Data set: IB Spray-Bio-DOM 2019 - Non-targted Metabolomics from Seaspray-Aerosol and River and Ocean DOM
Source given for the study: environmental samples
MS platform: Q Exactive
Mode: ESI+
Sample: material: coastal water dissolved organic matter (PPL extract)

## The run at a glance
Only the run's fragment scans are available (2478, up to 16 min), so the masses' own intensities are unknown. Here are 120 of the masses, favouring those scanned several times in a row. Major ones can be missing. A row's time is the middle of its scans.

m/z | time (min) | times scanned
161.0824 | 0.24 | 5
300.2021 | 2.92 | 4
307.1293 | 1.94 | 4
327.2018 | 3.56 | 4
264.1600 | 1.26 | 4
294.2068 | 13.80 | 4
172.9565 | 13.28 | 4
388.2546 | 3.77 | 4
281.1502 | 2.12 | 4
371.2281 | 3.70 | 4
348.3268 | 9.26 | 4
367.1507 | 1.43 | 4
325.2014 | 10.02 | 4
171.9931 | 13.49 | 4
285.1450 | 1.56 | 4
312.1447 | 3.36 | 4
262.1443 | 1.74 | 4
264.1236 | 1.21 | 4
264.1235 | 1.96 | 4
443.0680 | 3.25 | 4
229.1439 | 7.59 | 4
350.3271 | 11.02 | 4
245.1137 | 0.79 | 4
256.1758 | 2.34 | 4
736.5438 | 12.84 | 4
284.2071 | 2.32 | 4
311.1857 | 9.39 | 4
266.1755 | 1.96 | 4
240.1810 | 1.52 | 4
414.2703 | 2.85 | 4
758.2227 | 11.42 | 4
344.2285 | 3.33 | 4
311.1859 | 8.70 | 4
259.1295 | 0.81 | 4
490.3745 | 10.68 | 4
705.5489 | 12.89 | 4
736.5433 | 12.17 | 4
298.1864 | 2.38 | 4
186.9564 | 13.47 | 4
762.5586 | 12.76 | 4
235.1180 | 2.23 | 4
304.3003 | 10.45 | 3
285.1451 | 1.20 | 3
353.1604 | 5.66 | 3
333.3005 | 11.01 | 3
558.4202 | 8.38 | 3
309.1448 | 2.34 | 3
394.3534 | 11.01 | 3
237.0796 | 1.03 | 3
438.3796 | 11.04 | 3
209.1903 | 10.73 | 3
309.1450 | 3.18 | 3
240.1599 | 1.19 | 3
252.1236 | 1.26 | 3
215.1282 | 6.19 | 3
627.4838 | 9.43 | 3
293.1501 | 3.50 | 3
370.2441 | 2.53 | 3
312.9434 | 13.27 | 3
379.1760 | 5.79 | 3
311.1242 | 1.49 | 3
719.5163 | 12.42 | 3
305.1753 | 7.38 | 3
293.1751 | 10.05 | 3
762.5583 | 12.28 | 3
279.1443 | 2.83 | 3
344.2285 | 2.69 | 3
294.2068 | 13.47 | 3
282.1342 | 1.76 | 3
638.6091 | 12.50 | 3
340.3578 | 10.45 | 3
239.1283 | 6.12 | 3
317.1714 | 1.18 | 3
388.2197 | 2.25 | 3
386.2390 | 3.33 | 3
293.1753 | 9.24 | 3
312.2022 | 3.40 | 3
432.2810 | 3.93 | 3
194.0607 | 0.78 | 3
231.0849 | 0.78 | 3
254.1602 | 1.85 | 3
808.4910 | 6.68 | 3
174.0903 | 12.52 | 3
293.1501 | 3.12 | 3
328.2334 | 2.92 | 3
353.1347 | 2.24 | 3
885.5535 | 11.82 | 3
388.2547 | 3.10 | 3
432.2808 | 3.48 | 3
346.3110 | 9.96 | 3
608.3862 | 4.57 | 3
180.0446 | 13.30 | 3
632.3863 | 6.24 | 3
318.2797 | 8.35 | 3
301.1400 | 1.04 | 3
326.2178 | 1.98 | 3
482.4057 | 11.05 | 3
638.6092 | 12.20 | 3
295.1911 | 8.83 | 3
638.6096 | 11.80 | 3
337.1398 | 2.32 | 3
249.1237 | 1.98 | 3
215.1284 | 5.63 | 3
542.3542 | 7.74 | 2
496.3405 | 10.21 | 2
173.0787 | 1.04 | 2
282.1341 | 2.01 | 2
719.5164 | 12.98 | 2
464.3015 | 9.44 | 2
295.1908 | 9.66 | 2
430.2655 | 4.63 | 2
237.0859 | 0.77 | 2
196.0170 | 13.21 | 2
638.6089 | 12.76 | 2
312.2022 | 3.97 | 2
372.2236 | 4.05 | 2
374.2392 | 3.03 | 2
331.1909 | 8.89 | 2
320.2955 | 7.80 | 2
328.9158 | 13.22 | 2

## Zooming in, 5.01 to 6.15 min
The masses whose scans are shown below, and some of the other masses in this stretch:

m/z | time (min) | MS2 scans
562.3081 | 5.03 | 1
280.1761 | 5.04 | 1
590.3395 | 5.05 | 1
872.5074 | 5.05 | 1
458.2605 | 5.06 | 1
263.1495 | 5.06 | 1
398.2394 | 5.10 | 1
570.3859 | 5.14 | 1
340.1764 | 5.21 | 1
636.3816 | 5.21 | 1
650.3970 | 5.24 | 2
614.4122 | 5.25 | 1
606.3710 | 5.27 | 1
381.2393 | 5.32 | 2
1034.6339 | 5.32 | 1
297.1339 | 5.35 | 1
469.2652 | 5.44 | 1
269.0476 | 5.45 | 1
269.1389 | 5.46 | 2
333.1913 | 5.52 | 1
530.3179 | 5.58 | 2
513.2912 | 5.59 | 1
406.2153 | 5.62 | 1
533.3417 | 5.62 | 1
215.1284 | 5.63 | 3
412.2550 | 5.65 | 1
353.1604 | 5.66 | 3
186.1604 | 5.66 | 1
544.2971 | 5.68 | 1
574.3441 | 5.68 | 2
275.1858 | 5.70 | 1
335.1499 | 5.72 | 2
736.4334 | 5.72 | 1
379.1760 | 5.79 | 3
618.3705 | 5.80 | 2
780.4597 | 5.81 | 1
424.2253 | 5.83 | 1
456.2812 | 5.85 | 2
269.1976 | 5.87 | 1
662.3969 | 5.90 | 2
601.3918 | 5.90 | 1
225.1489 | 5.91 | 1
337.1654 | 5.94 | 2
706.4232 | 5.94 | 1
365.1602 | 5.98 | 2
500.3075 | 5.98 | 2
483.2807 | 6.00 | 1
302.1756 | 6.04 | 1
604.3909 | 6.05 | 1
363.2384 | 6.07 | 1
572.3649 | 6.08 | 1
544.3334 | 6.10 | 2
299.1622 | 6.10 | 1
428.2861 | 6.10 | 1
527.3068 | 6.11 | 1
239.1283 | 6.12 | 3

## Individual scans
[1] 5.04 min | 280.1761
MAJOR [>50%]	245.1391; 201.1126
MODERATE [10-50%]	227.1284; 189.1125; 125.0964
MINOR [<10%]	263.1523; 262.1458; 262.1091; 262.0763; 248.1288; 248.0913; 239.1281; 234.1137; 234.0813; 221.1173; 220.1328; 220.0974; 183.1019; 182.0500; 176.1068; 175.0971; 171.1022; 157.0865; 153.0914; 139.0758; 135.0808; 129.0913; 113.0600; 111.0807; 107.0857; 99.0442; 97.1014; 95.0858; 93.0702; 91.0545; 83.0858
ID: Tentatively the lipid MG 9:1;O2 (C12H22O6, [M+NH4]+). (p = 0.55).
Peaks:
  83.0858 = C6H11+
  97.1014 = C7H13+
  111.0807 = C7H11O+
  113.0600 = C6H9O2+
  125.0964 = C8H13O+
  175.0971 = C8H15O4+
  189.1125 = C9H17O4+ loss of C3H9NO2
  201.1126 = C10H17O4+
  227.1284 = C12H19O4+ loss of 2 H2O + NH3
  245.1391 = C12H21O5+ loss of H2O + NH3

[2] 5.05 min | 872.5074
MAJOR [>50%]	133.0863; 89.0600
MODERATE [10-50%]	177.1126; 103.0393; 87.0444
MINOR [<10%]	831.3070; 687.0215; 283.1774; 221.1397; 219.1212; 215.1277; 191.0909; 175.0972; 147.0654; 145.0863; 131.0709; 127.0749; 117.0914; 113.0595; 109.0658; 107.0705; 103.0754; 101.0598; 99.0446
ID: Fragments with one fitting formula: 131.0709 C6H11O3+, 103.0393 C4H7O3+, 101.0598 C5H9O2+, 99.0446 C5H7O2+, 89.0600 C4H9O2+, 87.0444 C4H7O2+. Often a marker: 89.0600 (polyethylene glycol unit); isomers are possible. Formula: undetermined. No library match.

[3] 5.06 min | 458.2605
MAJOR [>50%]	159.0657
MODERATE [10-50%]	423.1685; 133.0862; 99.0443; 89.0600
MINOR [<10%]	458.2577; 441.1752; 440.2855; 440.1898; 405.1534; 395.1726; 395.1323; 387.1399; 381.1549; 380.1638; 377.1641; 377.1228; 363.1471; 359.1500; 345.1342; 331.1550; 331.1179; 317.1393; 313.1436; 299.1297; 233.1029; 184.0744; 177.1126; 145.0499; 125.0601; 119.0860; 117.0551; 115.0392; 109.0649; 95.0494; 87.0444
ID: Ion C19H40NO11+, likely [M+NH4]+ of C19H36O11; structure open. (p = 0.94).
Peaks:
  87.0444 = C4H7O2+
  89.0600 = C4H9O2+
  99.0443 = C5H7O2+
  109.0649 = C7H9O+
  115.0392 = C5H7O3+
  117.0551 = C5H9O3+
  145.0499 = C6H9O4+
  159.0657 = C7H11O4+
  458.2577 = C19H40NO11+ (precursor)

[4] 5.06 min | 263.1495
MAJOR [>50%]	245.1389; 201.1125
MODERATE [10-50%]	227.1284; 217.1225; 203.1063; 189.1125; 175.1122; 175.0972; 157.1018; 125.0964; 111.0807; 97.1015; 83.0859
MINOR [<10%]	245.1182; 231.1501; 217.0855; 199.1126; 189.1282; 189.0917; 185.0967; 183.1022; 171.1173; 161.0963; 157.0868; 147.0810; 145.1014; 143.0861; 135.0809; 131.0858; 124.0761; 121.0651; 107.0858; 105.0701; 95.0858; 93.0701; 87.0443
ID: Elutes with scan 1, and together they fit one molecule, C12H22O6, as [M+NH4]+ there and [M+H]+ here. So this ion is probably C12H23O6+.
Structure candidates for C12H22O6 [M+H]+, most likely first:
  bis(2-hydroxyethyl) octanedioate, O=C(CCCCCCC(=O)OCCO)OCCO (27%)
  none of these (73%)
Peaks:
  83.0859 = C6H11+
  87.0443 = C4H7O2+
  93.0701 = C7H9+
  95.0858 = C7H11+
  97.1015 = C7H13+
  105.0701 = C8H9+
  107.0858 = C8H11+
  111.0807 = C7H11O+
  121.0651 = C8H9O+
  125.0964 = C8H13O+
  131.0858 = C10H11+
  135.0809 = C9H11O+
  143.0861 = C11H11+
  145.1014 = C11H13+
  147.0810 = C10H11O+
  157.0868 = C8H13O3+
  161.0963 = C11H13O+
  175.0972 = C8H15O4+ loss of C4H8O2
  183.1022 = C10H15O3+
  189.1125 = C9H17O4+ loss of C3H6O2
  201.1125 = C10H17O4+ loss of C2H6O2
  227.1284 = C12H19O4+ loss of 2 H2O
  245.1389 = C12H21O5+ loss of H2O

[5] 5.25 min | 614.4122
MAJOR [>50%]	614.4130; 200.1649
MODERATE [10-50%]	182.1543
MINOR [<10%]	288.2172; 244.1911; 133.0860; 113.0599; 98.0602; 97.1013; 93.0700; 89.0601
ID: Ranked ion formulas (unconfirmed): C29H60NO12+ 0.66. Under C29H60NO12+: fragments: 200.1649 C11H22NO2+, 182.1543 C11H20NO+. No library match.

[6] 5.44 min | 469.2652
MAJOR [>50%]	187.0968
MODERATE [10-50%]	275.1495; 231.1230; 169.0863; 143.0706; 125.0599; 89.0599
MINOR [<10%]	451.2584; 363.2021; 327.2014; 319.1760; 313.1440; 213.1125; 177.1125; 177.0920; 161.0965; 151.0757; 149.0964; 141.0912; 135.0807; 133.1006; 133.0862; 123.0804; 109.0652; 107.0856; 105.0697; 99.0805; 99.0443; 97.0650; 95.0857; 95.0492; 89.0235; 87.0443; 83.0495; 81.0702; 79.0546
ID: Ion C21H41O11+, likely [M+H]+ of C21H40O11; structure open. (p = 0.91).
Peaks:
  89.0599 = C4H9O2+
  97.0650 = C6H9O+
  125.0599 = C7H9O2+
  141.0912 = C8H13O2+
  143.0706 = C7H11O3+
  169.0863 = C9H13O3+
  187.0968 = C9H15O4+
  231.1230 = C11H19O5+
  275.1495 = C13H23O6+
  319.1760 = C15H27O7+

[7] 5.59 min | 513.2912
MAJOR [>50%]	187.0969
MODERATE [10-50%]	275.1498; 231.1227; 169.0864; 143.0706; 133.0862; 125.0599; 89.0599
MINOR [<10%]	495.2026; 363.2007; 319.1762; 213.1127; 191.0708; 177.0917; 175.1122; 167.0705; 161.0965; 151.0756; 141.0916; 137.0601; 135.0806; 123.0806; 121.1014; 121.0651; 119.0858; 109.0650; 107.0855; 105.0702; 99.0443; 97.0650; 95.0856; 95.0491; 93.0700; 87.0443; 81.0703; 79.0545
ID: Ion C23H45O12+, likely [M+H]+ of C23H44O12; structure open. (p = 0.95).
Structure candidates for C23H44O12 [M+H]+, most likely first:
  O=C(CCCCCC(=O)OCCOCCOCCOCCO)OCCOCCOCCOCCO (in silico) (14%)
  O=C(CCCCCC(=O)OCCOCCOCCOCCOCCO)OCCOCCOCCO (in silico) (4%)
  none of these (82%)
Peaks:
  81.0703 = C6H9+
  89.0599 = C4H9O2+
  97.0650 = C6H9O+
  125.0599 = C7H9O2+
  141.0916 = C8H13O2+
  143.0706 = C7H11O3+
  169.0864 = C9H13O3+
  187.0969 = C9H15O4+
  231.1227 = C11H19O5+
  275.1498 = C13H23O6+
  319.1762 = C15H27O7+

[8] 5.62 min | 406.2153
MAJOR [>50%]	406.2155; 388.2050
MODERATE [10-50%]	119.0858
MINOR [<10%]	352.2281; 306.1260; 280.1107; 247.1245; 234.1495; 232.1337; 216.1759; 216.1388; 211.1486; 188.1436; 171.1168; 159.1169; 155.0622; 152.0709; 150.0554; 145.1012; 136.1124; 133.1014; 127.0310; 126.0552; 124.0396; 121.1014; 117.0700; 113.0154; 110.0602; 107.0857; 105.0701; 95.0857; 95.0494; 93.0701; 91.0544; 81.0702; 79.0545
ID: Ion C23H33ClNO3+, likely [M+H]+ of C23H32ClNO3; structure open. (p = 0.91).
Structure candidates for C23H32ClNO3 [M+H]+, most likely first:
  halichlorine, CC1C=CC(O)C=C(Cl)CCOC(=O)C2=CCC3CCCC4(CCCC14)N3C2 (19%)
  none of these (81%)
Peaks:
  91.0544 = C7H7+
  93.0701 = C7H9+
  113.0154 = C6H6Cl+
  119.0858 = C9H11+
  127.0310 = C7H8Cl+
  136.1124 = C9H14N+
  188.1436 = C13H18N+
  216.1388 = C14H18NO+
  234.1495 = C14H20NO2+
  306.1260 = C17H21ClNO2+
  388.2050 = C23H31ClNO2+ loss of H2O
  406.2155 = C23H33ClNO3+ (precursor)

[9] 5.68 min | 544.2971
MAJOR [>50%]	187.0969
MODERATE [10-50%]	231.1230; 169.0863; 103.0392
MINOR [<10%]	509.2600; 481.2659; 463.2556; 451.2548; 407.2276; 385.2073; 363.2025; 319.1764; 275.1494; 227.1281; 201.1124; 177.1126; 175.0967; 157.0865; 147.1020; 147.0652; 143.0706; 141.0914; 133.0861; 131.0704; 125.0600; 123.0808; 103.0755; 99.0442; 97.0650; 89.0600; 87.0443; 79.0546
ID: Ion C23H46NO13+, likely [M+NH4]+ of C23H42O13; structure open. (p = 0.97). Likely class: Carboxylic acids and derivatives.
Peaks:
  87.0443 = C4H7O2+
  89.0600 = C4H9O2+
  103.0392 = C4H7O3+
  103.0755 = C5H11O2+
  125.0600 = C7H9O2+
  143.0706 = C7H11O3+
  169.0863 = C9H13O3+
  187.0969 = C9H15O4+
  231.1230 = C11H19O5+
  275.1494 = C13H23O6+
  319.1764 = C15H27O7+
  451.2548 = C21H39O10+ loss of C2H7NO3
  463.2556 = C22H39O10+

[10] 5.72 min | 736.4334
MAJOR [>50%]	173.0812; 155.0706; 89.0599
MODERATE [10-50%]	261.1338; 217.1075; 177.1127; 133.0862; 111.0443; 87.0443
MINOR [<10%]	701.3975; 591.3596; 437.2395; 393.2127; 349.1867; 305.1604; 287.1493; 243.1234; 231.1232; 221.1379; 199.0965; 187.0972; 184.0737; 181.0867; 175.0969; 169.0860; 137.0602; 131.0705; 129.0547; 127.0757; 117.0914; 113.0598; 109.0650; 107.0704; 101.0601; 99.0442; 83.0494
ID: Ion C32H66NO17+, likely [M+NH4]+ of C32H62O17; structure open. (p = 0.98).
Peaks:
  83.0494 = C5H7O+
  87.0443 = C4H7O2+
  89.0599 = C4H9O2+
  101.0601 = C5H9O2+
  111.0443 = C6H7O2+
  129.0547 = C6H9O3+
  137.0602 = C8H9O2+
  155.0706 = C8H11O3+
  173.0812 = C8H13O4+
  177.1127 = C8H17O4+
  187.0972 = C9H15O4+
  199.0965 = C10H15O4+
  217.1075 = C10H17O5+
  261.1338 = C12H21O6+
  305.1604 = C14H25O7+
  349.1867 = C16H29O8+

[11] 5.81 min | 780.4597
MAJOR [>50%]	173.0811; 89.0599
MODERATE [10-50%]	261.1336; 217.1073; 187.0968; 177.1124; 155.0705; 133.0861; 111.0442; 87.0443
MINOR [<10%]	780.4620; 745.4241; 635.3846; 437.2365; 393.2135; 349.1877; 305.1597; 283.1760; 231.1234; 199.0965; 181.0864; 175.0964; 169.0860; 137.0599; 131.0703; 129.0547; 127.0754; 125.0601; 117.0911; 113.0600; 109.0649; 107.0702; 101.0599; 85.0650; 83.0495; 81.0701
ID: Ion C34H70NO18+, likely [M+NH4]+ of C34H66O18; structure open. (p = 0.91).
Peaks:
  83.0495 = C5H7O+
  87.0443 = C4H7O2+
  89.0599 = C4H9O2+
  101.0599 = C5H9O2+
  111.0442 = C6H7O2+
  129.0547 = C6H9O3+
  137.0599 = C8H9O2+
  155.0705 = C8H11O3+
  173.0811 = C8H13O4+
  177.1124 = C8H17O4+
  187.0968 = C9H15O4+
  199.0965 = C10H15O4+
  217.1073 = C10H17O5+
  261.1336 = C12H21O6+
  305.1597 = C14H25O7+
  780.4620 = C34H70NO18+ (precursor)

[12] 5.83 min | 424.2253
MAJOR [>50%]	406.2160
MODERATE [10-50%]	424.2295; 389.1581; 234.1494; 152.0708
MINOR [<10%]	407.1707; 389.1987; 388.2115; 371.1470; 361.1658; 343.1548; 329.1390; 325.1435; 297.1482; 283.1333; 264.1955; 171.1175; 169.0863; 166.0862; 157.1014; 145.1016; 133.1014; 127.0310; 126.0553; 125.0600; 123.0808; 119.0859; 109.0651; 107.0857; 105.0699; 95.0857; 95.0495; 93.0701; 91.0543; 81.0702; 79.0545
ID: Ion C23H35ClNO4+, likely [M+H]+ of C23H34ClNO4; structure open. This scan alone may not settle the call. (p = 0.84).
Peaks:
  91.0543 = C7H7+
  93.0701 = C7H9+
  95.0495 = C6H7O+
  95.0857 = C7H11+
  107.0857 = C8H11+
  109.0651 = C7H9O+
  119.0859 = C9H11+
  125.0600 = C7H9O2+
  126.0553 = C6H8NO2+
  152.0708 = C8H10NO2+
  234.1494 = C14H20NO2+
  406.2160 = C23H33ClNO3+ loss of H2O
  424.2295 = C23H35ClNO4+ (precursor)

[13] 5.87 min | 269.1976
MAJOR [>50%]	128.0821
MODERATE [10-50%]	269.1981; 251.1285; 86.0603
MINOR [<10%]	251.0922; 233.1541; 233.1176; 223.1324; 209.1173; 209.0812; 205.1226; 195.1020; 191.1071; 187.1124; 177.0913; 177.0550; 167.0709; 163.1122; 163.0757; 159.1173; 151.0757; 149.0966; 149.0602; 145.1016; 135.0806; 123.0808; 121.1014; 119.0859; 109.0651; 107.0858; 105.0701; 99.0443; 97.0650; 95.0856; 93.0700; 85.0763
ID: Fragments with one fitting formula: 128.0821 C5H10N3O+, 121.1014 C9H13+, 107.0858 C8H11+, 86.0603 C4H8NO+. Ranked ion formulas (unconfirmed): C13H25N4O2+ 0.21. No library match.

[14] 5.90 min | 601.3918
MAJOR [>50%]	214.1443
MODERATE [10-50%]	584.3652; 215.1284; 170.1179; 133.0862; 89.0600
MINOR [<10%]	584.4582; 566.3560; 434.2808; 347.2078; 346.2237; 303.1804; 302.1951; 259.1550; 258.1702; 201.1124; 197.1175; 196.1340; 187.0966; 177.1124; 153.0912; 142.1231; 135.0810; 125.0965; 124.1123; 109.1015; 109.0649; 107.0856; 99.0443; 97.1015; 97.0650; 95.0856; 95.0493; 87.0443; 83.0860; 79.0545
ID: Ion formula probably C27H57N2O12+. This ion alone may not settle the call. (p = 0.89).
Peaks:
  89.0600 = C4H9O2+
  97.1015 = C7H13+
  107.0856 = C8H11+
  125.0965 = C8H13O+
  135.0810 = C9H11O+
  153.0912 = C9H13O2+
  170.1179 = C9H16NO2+
  214.1443 = C11H20NO3+
  215.1284 = C11H19O4+
  259.1550 = C13H23O5+
  303.1804 = C15H27O6+
  584.3652 = C27H54NO12+ loss of NH3

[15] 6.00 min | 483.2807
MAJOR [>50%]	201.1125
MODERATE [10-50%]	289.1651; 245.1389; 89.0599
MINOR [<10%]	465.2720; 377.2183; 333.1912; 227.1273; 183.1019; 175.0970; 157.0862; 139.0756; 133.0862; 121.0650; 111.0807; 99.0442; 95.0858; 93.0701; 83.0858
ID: Ion C22H43O11+, likely [M+H]+ of C22H42O11; structure open. (p = 0.95).
Peaks:
  83.0858 = C6H11+
  89.0599 = C4H9O2+
  111.0807 = C7H11O+
  183.1019 = C10H15O3+
  201.1125 = C10H17O4+
  245.1389 = C12H21O5+
  289.1651 = C14H25O6+

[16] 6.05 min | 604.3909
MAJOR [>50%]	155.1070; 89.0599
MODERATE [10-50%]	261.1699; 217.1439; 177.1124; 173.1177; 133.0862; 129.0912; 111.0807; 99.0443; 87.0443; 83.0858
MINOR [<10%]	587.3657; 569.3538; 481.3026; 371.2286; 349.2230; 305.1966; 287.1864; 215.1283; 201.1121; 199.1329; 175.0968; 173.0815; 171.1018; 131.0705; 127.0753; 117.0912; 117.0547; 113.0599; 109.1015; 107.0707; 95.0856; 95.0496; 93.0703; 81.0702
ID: Ion C27H58NO13+, likely [M+NH4]+ of C27H54O13; structure open. (p = 0.98).
Peaks:
  83.0858 = C6H11+
  87.0443 = C4H7O2+
  89.0599 = C4H9O2+
  93.0703 = C7H9+
  99.0443 = C5H7O2+
  109.1015 = C8H13+
  111.0807 = C7H11O+
  113.0599 = C6H9O2+
  129.0912 = C7H13O2+
  155.1070 = C9H15O2+
  173.0815 = C8H13O4+
  173.1177 = C9H17O3+
  177.1124 = C8H17O4+
  217.1439 = C11H21O4+
  261.1699 = C13H25O5+
  305.1966 = C15H29O6+
  569.3538 = C27H53O12+ loss of H2O + NH3

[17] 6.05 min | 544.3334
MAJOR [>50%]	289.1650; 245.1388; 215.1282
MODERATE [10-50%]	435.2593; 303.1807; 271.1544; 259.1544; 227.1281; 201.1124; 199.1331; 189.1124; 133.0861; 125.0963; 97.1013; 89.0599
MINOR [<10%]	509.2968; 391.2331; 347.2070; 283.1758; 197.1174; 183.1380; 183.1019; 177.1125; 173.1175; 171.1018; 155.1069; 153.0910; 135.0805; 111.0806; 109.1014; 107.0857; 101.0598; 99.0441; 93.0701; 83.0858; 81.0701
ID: Ion C24H50NO12+, likely [M+NH4]+ of C24H46O12; structure open. (p = 0.99).
Structure candidates for C24H46O12 [M+NH4]+, most likely first:
  O=C(CCCCCCCC(=O)OCC(O)CO)OCCOCCOCCOCCOCCOCCO (in silico) (12%)
  none of these (88%)
Peaks:
  83.0858 = C6H11+
  89.0599 = C4H9O2+
  97.1013 = C7H13+
  99.0441 = C5H7O2+
  101.0598 = C5H9O2+
  107.0857 = C8H11+
  109.1014 = C8H13+
  125.0963 = C8H13O+
  171.1018 = C9H15O3+
  173.1175 = C9H17O3+
  177.1125 = C8H17O4+
  189.1124 = C9H17O4+
  197.1174 = C11H17O3+
  199.1331 = C11H19O3+
  201.1124 = C10H17O4+
  215.1282 = C11H19O4+
  227.1281 = C12H19O4+
  245.1388 = C12H21O5+
  259.1544 = C13H23O5+
  271.1544 = C14H23O5+
  283.1758 = C12H27O7+
  289.1650 = C14H25O6+
  435.2593 = C21H39O9+
  509.2968 = C24H45O11+ loss of H2O + NH3

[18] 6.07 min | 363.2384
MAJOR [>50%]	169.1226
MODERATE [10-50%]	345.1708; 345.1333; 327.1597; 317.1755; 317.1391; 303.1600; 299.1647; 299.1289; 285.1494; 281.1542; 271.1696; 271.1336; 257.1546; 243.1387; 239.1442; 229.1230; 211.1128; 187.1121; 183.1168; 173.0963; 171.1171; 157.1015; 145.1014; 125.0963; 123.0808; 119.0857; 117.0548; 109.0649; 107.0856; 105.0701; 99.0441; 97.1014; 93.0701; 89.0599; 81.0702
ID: Composition C18H35O7+; not identified further. This ion alone may not settle the call. (p = 0.96).
Peaks:
  81.0702 = C6H9+
  89.0599 = C4H9O2+
  93.0701 = C7H9+
  97.1014 = C7H13+
  99.0441 = C5H7O2+
  105.0701 = C8H9+
  107.0856 = C8H11+
  109.0649 = C7H9O+
  117.0548 = C5H9O3+
  119.0857 = C9H11+
  123.0808 = C8H11O+
  125.0963 = C8H13O+
  145.1014 = C11H13+
  157.1015 = C12H13+
  169.1226 = C10H17O2+
  171.1171 = C13H15+
  173.0963 = C12H13O+
  183.1168 = C14H15+
  187.1121 = C13H15O+

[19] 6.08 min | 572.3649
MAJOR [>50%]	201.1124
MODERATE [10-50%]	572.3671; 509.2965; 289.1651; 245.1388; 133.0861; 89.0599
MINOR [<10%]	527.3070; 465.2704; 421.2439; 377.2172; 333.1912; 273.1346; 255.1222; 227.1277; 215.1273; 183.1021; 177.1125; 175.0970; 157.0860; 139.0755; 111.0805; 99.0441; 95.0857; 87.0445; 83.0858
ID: Ion C26H54NO12+, likely [M+NH4]+ of C26H50O12; structure open. (p = 0.93).
Peaks:
  83.0858 = C6H11+
  89.0599 = C4H9O2+
  183.1021 = C10H15O3+
  201.1124 = C10H17O4+
  245.1388 = C12H21O5+
  289.1651 = C14H25O6+
  509.2965 = C24H45O11+
  572.3671 = C26H54NO12+ (precursor)

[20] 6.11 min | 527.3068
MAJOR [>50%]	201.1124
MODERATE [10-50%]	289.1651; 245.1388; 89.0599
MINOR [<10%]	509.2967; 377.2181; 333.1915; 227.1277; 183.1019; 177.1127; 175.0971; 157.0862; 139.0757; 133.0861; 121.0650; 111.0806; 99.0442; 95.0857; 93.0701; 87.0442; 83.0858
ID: Elutes with scan 17, and the two masses fit one molecule, C24H46O12, as [M+NH4]+ there and [M+H]+ here. [M+H]+ of C24H46O12, probably O=C(CCCCCCC(=O)OCCOCCOCCOCCO)OCCOCCOCCOCCO. (p = 0.74).
Structure candidates for C24H46O12 [M+H]+, most likely first:
  O=C(CCCCCCC(=O)OCCOCCOCCOCCO)OCCOCCOCCOCCO (74%)
  none of these (26%)
Peaks:
  83.0858 = C6H11+
  89.0599 = C4H9O2+ from *CCOCCO
  99.0442 = C5H7O2+
  111.0806 = C7H11O+
  183.1019 = C10H15O3+
  201.1124 = C10H17O4+
  245.1388 = C12H21O5+
  289.1651 = C14H25O6+

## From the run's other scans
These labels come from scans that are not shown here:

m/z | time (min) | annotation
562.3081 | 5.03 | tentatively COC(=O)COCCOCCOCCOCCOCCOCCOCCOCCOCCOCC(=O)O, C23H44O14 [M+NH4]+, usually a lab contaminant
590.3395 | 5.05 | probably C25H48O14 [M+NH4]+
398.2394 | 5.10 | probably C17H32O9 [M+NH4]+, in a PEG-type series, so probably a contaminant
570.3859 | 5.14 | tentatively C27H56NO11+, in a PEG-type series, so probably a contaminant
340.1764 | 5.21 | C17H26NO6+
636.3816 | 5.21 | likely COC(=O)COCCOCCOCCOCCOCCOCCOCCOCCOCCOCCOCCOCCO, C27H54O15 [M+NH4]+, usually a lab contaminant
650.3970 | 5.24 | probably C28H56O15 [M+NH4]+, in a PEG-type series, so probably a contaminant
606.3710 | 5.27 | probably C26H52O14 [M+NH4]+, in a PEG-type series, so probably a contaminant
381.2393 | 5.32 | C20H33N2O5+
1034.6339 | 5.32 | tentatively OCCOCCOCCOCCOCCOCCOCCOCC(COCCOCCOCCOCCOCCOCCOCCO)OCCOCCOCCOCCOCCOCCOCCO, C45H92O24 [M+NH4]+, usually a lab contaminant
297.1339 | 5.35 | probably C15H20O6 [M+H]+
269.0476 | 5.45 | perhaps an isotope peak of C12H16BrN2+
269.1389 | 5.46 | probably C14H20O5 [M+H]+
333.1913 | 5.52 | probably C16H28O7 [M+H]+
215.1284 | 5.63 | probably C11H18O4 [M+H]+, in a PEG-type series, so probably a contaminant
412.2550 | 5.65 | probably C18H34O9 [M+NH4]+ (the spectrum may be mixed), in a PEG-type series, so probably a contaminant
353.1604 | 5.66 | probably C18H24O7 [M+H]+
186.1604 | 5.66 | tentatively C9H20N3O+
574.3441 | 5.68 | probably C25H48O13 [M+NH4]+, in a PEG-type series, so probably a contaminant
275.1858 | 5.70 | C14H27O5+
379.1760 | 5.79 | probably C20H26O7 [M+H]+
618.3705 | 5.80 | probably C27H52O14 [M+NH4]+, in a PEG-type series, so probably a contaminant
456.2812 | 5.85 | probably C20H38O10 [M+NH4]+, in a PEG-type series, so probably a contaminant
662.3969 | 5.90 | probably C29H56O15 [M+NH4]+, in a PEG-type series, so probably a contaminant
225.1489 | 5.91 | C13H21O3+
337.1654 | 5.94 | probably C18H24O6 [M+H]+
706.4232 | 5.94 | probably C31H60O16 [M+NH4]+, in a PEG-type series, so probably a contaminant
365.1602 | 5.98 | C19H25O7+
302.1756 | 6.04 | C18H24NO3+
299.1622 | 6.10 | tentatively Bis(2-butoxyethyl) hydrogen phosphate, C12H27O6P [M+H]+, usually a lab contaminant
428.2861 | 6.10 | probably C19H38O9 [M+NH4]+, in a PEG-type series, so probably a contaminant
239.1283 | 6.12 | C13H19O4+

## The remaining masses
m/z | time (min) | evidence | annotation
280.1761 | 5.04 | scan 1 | tentatively MG 9:1;O2, C12H22O6 [M+NH4]+
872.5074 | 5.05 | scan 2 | not assigned
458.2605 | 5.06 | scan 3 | probably C19H36O11 [M+NH4]+
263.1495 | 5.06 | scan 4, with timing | probably [M+H]+ of the molecule that gives 280.1761 (tentatively MG 9:1;O2)
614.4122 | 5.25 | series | likely an ethoxylated polymer, in a series with steps of C2H4O
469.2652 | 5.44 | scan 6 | probably C21H40O11 [M+H]+
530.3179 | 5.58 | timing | probably [M+NH4]+ of the molecule that gives 513.2912 (C23H44O12)
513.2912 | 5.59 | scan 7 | probably C23H44O12 [M+H]+
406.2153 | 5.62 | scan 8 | probably C23H32ClNO3 [M+H]+
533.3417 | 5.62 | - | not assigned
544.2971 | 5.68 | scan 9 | probably C23H42O13 [M+NH4]+
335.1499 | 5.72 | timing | probably [M+H-H2O]+ of the molecule that gives 353.1604 (C18H24O7)
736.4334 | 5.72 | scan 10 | probably C32H62O17 [M+NH4]+, in a PEG-type series, so probably a contaminant
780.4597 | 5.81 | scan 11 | probably C34H66O18 [M+NH4]+, in a PEG-type series, so probably a contaminant
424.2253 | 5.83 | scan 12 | probably C23H34ClNO4 [M+H]+
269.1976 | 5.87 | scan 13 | not assigned
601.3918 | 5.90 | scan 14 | tentatively C27H57N2O12+
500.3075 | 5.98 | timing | probably [M+NH4]+ of the molecule that gives 483.2807 (C22H42O11), in a PEG-type series, so probably a contaminant
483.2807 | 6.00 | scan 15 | probably C22H42O11 [M+H]+, in a PEG-type series, so probably a contaminant
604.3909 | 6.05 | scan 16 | probably C27H54O13 [M+NH4]+, in a PEG-type series, so probably a contaminant
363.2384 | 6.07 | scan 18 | probably C18H35O7+
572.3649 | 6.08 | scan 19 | probably C26H50O12 [M+NH4]+, in a PEG-type series, so probably a contaminant
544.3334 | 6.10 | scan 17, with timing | probably [M+NH4]+ of the molecule that gives 527.3068 (likely O=C(CCCCCCC(=O)OCCOCCOCCOCCO)OCCOCCOCCOCCO), usually a lab contaminant
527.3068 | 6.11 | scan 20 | likely O=C(CCCCCCC(=O)OCCOCCOCCOCCO)OCCOCCOCCOCCO, C24H46O12 [M+H]+, usually a lab contaminant

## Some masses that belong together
- At 5.04 min, 2 masses probably come from one molecule, tentatively MG 9:1;O2 (C12H22O6): 280.1761 [M+NH4]+ and 263.1495 [M+H]+.
- At 5.59 min, 2 masses probably come from one molecule, C23H44O12: 513.2912 [M+H]+ and 530.3179 [M+NH4]+.
- At 5.66 min, 2 masses probably come from one molecule, C18H24O7: 353.1604 [M+H]+ and 335.1499 [M+H-H2O]+.
- At 6.00 min, 2 masses probably come from one molecule, C22H42O11, in a PEG-type series, so probably a contaminant: 483.2807 [M+H]+ and 500.3075 [M+NH4]+.
- At 6.11 min, 2 masses probably come from one molecule, likely O=C(CCCCCCC(=O)OCCOCCOCCOCCO)OCCOCCOCCOCCO (C24H46O12), usually a lab contaminant: 527.3068 [M+H]+ and 544.3334 [M+NH4]+.